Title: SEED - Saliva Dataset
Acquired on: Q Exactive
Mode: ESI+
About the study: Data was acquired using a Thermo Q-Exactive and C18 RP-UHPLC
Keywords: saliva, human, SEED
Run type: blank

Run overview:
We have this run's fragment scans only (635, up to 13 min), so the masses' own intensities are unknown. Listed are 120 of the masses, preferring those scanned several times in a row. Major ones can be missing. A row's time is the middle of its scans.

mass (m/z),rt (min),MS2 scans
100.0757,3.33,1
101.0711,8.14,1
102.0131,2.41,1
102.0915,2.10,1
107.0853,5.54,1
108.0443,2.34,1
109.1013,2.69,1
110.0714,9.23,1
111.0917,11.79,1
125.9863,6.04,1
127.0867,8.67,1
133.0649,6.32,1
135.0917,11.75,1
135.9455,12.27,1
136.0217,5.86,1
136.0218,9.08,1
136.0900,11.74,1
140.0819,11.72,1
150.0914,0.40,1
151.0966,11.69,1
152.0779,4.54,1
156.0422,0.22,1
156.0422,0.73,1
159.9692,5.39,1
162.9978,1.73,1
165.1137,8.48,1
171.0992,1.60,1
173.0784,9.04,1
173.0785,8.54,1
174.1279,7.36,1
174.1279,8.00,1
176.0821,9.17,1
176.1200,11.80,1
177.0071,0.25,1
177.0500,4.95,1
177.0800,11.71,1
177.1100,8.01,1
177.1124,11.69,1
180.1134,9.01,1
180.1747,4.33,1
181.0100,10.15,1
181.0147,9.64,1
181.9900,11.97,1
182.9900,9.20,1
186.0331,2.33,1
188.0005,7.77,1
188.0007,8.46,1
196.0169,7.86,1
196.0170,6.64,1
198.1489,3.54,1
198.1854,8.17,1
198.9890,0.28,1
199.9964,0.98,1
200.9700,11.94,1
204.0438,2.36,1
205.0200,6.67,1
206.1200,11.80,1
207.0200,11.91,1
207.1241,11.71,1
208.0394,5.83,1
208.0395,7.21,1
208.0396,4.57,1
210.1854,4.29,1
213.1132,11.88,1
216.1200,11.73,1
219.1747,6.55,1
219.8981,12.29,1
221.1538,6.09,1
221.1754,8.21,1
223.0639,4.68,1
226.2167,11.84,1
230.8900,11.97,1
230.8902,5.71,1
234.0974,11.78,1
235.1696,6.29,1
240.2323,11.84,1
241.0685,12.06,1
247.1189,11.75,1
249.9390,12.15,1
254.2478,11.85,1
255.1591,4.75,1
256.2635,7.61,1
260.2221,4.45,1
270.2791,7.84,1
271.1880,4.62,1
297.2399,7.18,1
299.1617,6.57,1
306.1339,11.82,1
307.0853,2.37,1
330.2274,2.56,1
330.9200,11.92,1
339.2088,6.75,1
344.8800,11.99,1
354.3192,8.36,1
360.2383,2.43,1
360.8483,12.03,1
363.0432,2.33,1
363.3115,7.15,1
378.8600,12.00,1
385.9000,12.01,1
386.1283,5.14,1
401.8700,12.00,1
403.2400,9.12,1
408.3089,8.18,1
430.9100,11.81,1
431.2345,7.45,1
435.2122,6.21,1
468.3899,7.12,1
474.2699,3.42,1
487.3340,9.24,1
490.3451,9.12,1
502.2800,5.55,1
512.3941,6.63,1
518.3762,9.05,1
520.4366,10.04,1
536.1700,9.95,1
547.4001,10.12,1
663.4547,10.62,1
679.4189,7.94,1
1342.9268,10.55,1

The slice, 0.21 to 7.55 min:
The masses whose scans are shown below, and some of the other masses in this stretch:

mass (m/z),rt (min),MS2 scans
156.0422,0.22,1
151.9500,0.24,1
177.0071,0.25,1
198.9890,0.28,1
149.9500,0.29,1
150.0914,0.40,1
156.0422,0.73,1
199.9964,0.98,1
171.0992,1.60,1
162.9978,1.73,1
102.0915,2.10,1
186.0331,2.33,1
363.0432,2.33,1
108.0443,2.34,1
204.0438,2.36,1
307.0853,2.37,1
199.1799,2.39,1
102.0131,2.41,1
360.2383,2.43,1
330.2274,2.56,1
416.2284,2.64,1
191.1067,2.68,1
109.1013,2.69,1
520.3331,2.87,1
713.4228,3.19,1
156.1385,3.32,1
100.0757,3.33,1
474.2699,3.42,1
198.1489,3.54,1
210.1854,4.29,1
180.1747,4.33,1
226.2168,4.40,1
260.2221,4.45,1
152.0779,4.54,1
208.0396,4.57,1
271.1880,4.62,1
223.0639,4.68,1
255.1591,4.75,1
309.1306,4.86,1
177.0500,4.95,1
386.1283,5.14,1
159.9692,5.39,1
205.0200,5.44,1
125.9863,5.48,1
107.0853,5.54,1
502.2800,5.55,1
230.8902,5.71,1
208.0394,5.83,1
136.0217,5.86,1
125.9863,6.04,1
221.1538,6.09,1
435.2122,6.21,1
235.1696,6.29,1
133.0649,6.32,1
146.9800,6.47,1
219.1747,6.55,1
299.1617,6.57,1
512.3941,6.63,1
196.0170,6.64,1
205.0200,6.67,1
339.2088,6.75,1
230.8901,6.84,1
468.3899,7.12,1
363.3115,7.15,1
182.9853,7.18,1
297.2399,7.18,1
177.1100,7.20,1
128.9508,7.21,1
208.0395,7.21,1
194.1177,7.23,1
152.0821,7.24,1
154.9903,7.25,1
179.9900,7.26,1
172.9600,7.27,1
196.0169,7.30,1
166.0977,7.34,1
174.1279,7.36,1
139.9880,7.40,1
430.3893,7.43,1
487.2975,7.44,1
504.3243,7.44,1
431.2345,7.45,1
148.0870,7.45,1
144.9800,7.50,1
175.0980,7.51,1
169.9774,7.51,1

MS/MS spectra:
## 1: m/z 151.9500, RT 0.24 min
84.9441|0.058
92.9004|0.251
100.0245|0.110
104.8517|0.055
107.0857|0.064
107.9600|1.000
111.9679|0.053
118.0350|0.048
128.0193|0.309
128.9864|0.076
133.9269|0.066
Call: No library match. No confident formula. Losses from the precursor: CO2 to 107.9600.

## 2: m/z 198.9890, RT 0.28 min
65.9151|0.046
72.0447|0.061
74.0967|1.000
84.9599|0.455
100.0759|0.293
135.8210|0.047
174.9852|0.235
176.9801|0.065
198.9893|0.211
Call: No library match. No confident formula.

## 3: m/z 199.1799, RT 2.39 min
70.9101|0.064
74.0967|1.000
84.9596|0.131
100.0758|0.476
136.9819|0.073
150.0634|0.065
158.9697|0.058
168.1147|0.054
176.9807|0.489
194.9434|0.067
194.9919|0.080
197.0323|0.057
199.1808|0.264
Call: Best ion formula, uncertain: C11H23N2O+. This spectrum alone may not be enough to confirm it. Confidence 0.84.
Peak assignments:
- 74.0967 C4H12N+
- 100.0758 C5H10NO+
- 199.1808 C11H23N2O+ (precursor)
Possible structures for C11H22N2O [M+H]+ (probability):
- 3-cyclohexyl-1,1-diethylurea, CCN(CC)C(=O)NC1CCCCC1: 15%
- none of these: 85%

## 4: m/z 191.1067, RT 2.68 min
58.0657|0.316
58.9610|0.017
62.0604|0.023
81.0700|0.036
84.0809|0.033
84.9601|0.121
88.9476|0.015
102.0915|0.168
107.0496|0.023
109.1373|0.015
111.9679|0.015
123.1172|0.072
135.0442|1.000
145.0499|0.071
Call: Best ion formula, uncertain: C12H15O2+. Confidence 0.83.
Peak assignments:
- 135.0442 C8H7O2+

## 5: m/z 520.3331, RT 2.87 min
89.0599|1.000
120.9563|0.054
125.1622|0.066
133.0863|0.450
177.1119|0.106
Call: [M+NH4]+ of C22H46O12, probably undecaethylene glycol, OCCOCCOCCOCCOCCOCCOCCOCCOCCOCCOCCO. Confidence 0.89. Class: Organooxygen compounds.
Peak assignments:
- 89.0599 C4H9O2+ (piece *CCOCCO)
- 133.0863 C6H13O3+ (piece *CCOCCOCCO)
- 177.1119 C8H17O4+ (piece *CCOCCOCCOCCO)
Possible structures for C22H46O12 [M+NH4]+ (probability):
- undecaethylene glycol, OCCOCCOCCOCCOCCOCCOCCOCCOCCOCCOCCO: 89%
- none of these: 11%

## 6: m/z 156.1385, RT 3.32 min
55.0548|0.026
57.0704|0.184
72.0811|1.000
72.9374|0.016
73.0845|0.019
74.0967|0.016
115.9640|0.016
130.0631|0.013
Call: Likely formula C9H17NO ([M+H]+, ion C9H18NO+). Confidence 0.72.
Peak assignments:
- 57.0704 C4H9+
- 72.0811 C4H10N+

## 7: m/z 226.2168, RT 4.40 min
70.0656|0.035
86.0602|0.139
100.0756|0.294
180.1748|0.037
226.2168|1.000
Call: Likely formula C14H27NO ([M+H]+, ion C14H28NO+). Confidence 0.81.
Peak assignments:
- 70.0656 C4H8N+
- 86.0602 C4H8NO+
- 100.0756 C5H10NO+
- 180.1748 C12H22N+
- 226.2168 C14H28NO+ (precursor)

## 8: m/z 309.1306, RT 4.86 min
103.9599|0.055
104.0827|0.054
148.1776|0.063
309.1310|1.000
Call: Best ion formula, uncertain: C14H22NaO6+. This ion alone may not settle the call.

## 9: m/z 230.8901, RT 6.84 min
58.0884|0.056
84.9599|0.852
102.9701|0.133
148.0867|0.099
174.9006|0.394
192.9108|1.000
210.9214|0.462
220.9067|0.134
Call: Reads as inorganic or metal-containing ion. Confidence 0.80.

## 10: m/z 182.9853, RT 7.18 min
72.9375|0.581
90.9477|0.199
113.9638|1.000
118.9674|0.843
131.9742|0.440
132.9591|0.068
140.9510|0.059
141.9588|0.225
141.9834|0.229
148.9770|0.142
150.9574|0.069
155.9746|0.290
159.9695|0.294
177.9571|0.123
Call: Reads as inorganic or metal-containing ion. Confidence 0.80.

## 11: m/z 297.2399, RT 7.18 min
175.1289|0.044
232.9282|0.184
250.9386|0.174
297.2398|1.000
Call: Reads as inorganic or metal-containing ion. A better scan would help confirm this. Confidence 0.78.

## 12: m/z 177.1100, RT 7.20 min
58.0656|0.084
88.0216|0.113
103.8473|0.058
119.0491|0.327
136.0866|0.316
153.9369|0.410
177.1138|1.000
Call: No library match. No confident formula.

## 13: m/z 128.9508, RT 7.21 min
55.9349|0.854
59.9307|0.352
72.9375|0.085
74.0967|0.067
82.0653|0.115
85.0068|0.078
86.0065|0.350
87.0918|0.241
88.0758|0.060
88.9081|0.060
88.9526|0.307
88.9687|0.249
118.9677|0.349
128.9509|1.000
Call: Reads as inorganic or metal-containing ion. Confidence 0.80.

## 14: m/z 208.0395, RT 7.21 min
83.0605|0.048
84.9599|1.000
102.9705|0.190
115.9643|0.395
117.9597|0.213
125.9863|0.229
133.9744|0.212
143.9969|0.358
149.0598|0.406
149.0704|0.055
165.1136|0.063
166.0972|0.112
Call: Likely calcium adduct ion: CaC7H10N3O2+. Confidence 0.80.

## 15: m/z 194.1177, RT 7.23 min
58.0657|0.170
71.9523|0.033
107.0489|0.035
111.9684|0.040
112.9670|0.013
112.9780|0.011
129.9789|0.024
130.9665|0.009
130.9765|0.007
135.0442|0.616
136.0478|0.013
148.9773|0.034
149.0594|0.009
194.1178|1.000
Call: [M]+ of C11H16NO2; best candidate, uncertain: (4-carboxyphenyl)methyl-trimethylazanium, C[N+](C)(C)Cc1ccc(C(=O)O)cc1. Confidence 0.58.
Peak assignments:
- 58.0657 C3H8N+
- 107.0489 C7H7O+
- 135.0442 C8H7O2+
- 194.1178 C11H16NO2+ (precursor)
Possible structures for C11H16NO2 [M]+ (probability):
- (4-carboxyphenyl)methyl-trimethylazanium, C[N+](C)(C)Cc1ccc(C(=O)O)cc1: 58%
- (3-carboxyphenyl)methyl-trimethylazanium, C[N+](C)(C)Cc1cccc(C(=O)O)c1: 6%
- none of these: 36%

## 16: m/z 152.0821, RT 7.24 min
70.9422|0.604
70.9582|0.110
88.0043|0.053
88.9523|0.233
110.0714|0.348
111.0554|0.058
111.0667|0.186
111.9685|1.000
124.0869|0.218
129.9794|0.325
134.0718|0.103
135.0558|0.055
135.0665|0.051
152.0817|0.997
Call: Best ion formula, uncertain: C7H10N3O+. A better scan would help confirm this.

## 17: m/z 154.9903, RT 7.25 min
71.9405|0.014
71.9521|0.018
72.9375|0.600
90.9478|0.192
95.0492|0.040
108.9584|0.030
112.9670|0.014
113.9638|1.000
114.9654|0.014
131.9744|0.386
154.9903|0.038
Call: Reads as inorganic or metal-containing ion. Confidence 0.80.

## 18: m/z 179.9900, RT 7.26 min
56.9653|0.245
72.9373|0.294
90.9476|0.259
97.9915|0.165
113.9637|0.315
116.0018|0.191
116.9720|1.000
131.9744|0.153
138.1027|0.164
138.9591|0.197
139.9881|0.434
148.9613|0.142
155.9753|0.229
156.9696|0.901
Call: Reads as inorganic or metal-containing ion. Confidence 0.80.

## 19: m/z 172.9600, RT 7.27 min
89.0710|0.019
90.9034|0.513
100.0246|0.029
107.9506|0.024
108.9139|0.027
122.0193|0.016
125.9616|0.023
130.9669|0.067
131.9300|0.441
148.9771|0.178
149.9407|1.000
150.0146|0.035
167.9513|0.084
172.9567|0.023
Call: Reads as inorganic or metal-containing ion. Confidence 0.80.

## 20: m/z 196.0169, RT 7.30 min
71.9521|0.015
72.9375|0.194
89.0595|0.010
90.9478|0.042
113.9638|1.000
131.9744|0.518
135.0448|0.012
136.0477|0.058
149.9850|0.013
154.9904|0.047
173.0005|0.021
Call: Reads as inorganic or metal-containing ion. Confidence 0.80.

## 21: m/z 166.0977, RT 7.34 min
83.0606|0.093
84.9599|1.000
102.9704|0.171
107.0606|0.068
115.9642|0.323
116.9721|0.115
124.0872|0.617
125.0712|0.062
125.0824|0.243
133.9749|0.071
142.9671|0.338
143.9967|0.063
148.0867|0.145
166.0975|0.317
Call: Best ion formula, uncertain: C8H12N3O+. Some main peaks are unassigned, so the spectrum may be mixed.

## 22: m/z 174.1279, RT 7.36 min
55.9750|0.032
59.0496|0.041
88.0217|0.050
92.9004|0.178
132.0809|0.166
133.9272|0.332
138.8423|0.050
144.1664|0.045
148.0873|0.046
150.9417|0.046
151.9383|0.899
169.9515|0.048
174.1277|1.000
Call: Best ion formula, uncertain: C12H16N+.

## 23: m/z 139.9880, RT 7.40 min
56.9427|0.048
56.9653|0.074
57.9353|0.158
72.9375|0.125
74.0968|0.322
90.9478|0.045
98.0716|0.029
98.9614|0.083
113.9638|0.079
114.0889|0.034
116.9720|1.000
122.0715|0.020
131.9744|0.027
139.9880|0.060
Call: Reads as inorganic or metal-containing ion. A better scan would help confirm this. Confidence 0.78.

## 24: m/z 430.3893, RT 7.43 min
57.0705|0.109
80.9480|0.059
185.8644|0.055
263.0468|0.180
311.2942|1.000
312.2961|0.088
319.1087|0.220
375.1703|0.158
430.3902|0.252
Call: Best ion formula, uncertain: C25H52NO4+. A better scan would help confirm this. Confidence 0.78.
Peak assignments:
- 57.0705 C4H9+
- 311.2942 C20H39O2+
- 430.3902 C25H52NO4+ (precursor)

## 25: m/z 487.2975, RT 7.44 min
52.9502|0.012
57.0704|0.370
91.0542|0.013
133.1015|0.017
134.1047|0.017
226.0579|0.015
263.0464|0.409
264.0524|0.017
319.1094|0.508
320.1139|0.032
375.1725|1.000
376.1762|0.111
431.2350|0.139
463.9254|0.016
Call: [M+H]+ of C29H43O4P; best candidate, uncertain: CC(C)(C)c1cc2c(c(C(C)(C)C)c1)OP(=O)(O)Oc1c(cc(C(C)(C)C)cc1C(C)(C)C)C2. Confidence 0.53. Class: Organic phosphoric acids and derivatives.
Peak assignments:
- 57.0704 C4H9+
- 263.0464 C13H12O4P+
- 319.1094 C17H20O4P+
- 375.1725 C21H28O4P+
- 431.2350 C25H36O4P+
Possible structures for C29H43O4P [M+H]+ (probability):
- CC(C)(C)c1cc2c(c(C(C)(C)C)c1)OP(=O)(O)Oc1c(cc(C(C)(C)C)cc1C(C)(C)C)C2: 53%
- CC(C)(C)c1ccc2c(C(C)(C)C)c1Cc1c(C(C)(C)C)ccc(c1C(C)(C)C)OP(=O)(O)O2: 4%
- COP1(=O)Oc2c(cc(C(C)(C)C)cc2C(C)(C)C)-c2cc(C(C)(C)C)cc(C(C)(C)C)c2O1: 4%
- CC(C)(C)c1cc2c(c(C(C)(C)C)c1)Cc1c(cc(C(C)(C)C)cc1C(C)(C)C)OP(=O)(O)O2: 4%
- none of these: 35%

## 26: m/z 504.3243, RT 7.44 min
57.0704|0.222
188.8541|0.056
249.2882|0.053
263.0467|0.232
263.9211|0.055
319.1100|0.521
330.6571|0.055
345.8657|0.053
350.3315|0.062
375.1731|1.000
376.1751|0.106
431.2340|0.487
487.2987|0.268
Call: Elutes with scan 25, and the two masses fit one molecule, C29H43O4P, as [M+H]+ there and [M+NH4]+ here. [M+NH4]+ of C29H43O4P; best candidate, uncertain: CC(C)(C)c1cc2c(c(C(C)(C)C)c1)OP(=O)(O)Oc1c(cc(C(C)(C)C)cc1C(C)(C)C)C2. Confidence 0.62.
Peak assignments:
- 57.0704 C4H9+
- 263.0467 C13H12O4P+
- 319.1100 C17H20O4P+
- 375.1731 C21H28O4P+
- 431.2340 C25H36O4P+
- 487.2987 C29H44O4P+
Possible structures for C29H43O4P [M+NH4]+ (probability):
- CC(C)(C)c1cc2c(c(C(C)(C)C)c1)OP(=O)(O)Oc1c(cc(C(C)(C)C)cc1C(C)(C)C)C2: 62%
- none of these: 38%

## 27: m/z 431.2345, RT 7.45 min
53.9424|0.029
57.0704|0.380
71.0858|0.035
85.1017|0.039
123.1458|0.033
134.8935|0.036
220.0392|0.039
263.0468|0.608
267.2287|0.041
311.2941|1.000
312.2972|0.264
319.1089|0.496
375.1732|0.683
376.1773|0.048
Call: Best ion formula, uncertain: C25H36O4P+. A better scan would help confirm this. Confidence 0.79.
Peak assignments:
- 57.0704 C4H9+
- 263.0468 C13H12O4P+
- 319.1089 C17H20O4P+
- 375.1732 C21H28O4P+

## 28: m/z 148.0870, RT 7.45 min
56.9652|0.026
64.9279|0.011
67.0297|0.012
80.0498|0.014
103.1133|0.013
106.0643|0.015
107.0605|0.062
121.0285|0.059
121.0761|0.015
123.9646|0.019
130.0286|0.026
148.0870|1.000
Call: Best ion formula, uncertain: C8H10N3+.

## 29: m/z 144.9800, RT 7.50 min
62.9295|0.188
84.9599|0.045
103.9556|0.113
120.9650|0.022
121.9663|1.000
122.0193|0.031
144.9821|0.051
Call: Reads as inorganic or metal-containing ion. Confidence 0.80.

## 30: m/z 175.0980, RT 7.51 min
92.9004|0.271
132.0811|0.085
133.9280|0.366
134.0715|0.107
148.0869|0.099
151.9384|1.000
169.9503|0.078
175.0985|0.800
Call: Best ion formula, uncertain: C9H11N4+. This spectrum alone may not be enough to confirm it.

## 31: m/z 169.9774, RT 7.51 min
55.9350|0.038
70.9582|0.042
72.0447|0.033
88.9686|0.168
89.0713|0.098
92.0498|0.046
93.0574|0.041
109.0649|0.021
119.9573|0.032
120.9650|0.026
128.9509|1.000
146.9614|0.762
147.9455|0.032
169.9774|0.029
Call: Reads as inorganic or metal-containing ion. Confidence 0.80.

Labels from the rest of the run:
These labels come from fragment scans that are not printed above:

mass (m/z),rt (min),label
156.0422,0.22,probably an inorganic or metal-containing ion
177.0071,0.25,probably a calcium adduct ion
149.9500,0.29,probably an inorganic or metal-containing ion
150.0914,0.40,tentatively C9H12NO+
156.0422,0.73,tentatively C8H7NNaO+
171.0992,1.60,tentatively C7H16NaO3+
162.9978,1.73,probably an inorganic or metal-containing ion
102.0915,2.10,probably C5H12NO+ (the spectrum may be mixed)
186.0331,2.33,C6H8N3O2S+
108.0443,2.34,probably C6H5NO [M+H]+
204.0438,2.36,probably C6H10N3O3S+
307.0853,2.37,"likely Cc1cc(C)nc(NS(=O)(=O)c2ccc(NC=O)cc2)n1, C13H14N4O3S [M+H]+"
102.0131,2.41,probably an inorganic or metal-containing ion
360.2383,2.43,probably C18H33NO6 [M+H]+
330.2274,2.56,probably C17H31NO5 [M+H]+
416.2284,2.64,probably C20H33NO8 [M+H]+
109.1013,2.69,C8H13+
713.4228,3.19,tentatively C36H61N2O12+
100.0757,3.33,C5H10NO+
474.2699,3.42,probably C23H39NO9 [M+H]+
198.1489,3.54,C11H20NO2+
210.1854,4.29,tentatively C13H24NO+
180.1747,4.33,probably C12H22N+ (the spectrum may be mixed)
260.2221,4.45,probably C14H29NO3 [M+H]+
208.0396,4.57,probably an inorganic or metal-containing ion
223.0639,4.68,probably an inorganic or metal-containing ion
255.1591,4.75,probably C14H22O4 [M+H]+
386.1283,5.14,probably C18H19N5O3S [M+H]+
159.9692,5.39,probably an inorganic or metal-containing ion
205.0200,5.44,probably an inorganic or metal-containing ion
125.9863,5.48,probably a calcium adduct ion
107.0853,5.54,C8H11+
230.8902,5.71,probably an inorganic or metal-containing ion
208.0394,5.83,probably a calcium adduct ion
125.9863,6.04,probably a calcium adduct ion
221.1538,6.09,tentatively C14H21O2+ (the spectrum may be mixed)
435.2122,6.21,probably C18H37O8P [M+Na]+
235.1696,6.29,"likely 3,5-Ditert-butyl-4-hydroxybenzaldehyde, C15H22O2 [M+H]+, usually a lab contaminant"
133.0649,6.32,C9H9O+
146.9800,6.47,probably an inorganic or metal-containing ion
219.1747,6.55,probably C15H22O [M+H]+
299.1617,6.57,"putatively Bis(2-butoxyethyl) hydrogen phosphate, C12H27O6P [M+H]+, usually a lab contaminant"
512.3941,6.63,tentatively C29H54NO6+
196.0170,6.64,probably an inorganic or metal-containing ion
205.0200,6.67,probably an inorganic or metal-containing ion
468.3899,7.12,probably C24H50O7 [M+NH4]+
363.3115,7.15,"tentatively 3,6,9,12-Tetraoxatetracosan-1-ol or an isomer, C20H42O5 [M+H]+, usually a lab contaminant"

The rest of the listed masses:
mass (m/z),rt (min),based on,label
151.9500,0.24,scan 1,unassigned
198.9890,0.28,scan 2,unassigned
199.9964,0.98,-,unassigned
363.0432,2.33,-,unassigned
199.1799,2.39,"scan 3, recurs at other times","tentatively C11H23N2O+ (perhaps background, or a peak's tail)"
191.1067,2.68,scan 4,tentatively C12H15O2+
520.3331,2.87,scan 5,"likely undecaethylene glycol, C22H46O12 [M+NH4]+, usually a lab contaminant"
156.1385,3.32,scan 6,probably C9H17NO [M+H]+
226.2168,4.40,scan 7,probably C14H27NO [M+H]+
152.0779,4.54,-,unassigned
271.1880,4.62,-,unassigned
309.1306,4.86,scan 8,tentatively C14H22NaO6+
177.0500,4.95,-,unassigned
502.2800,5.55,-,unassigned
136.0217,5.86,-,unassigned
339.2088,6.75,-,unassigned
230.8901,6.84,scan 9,probably an inorganic or metal-containing ion
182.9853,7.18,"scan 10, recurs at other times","probably an inorganic or metal-containing ion (perhaps background, or a peak's tail)"
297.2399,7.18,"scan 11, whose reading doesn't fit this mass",unassigned
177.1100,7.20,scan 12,unassigned
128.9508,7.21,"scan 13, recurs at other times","probably an inorganic or metal-containing ion (perhaps background, or a peak's tail)"
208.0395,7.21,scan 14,probably a calcium adduct ion
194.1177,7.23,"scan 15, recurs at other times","tentatively (4-carboxyphenyl)methyl-trimethylazanium, C11H16NO2 [M]+, usually a lab contaminant (perhaps background, or a peak's tail)"
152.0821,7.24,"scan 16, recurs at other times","tentatively C7H10N3O+ (perhaps background, or a peak's tail)"
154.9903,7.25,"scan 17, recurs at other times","probably an inorganic or metal-containing ion (perhaps background, or a peak's tail)"
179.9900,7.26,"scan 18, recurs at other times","probably an inorganic or metal-containing ion (perhaps background, or a peak's tail)"
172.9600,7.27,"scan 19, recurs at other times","probably an inorganic or metal-containing ion (perhaps background, or a peak's tail)"
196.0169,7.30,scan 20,probably an inorganic or metal-containing ion
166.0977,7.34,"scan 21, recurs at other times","tentatively C8H12N3O+ (the spectrum may be mixed) (perhaps background, or a peak's tail)"
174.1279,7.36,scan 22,tentatively C12H16N+
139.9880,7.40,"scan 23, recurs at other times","probably an inorganic or metal-containing ion (perhaps background, or a peak's tail)"
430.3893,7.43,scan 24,tentatively C25H52NO4+
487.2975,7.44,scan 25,"tentatively CC(C)(C)c1cc2c(c(C(C)(C)C)c1)OP(=O)(O)Oc1c(cc(C(C)(C)C)cc1C(C)(C)C)C2, C29H43O4P [M+H]+, usually a lab contaminant"
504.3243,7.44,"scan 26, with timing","probably [M+NH4]+ of the molecule that gives 487.2975 (C29H43O4P), usually a lab contaminant"
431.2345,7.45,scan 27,tentatively C25H36O4P+
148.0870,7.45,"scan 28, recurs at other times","tentatively C8H10N3+ (perhaps background, or a peak's tail)"
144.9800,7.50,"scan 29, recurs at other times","probably an inorganic or metal-containing ion (perhaps background, or a peak's tail)"
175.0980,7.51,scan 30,tentatively C9H11N4+
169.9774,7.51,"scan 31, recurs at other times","probably an inorganic or metal-containing ion (perhaps background, or a peak's tail)"

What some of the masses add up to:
- At 7.44 min, 2 masses probably come from one molecule, tentatively CC(C)(C)c1cc2c(c(C(C)(C)C)c1)OP(=O)(O)Oc1c(cc(C(C)(C)C)cc1C(C)(C)C)C2 (C29H43O4P), usually a lab contaminant: 487.2975 [M+H]+ and 504.3243 [M+NH4]+.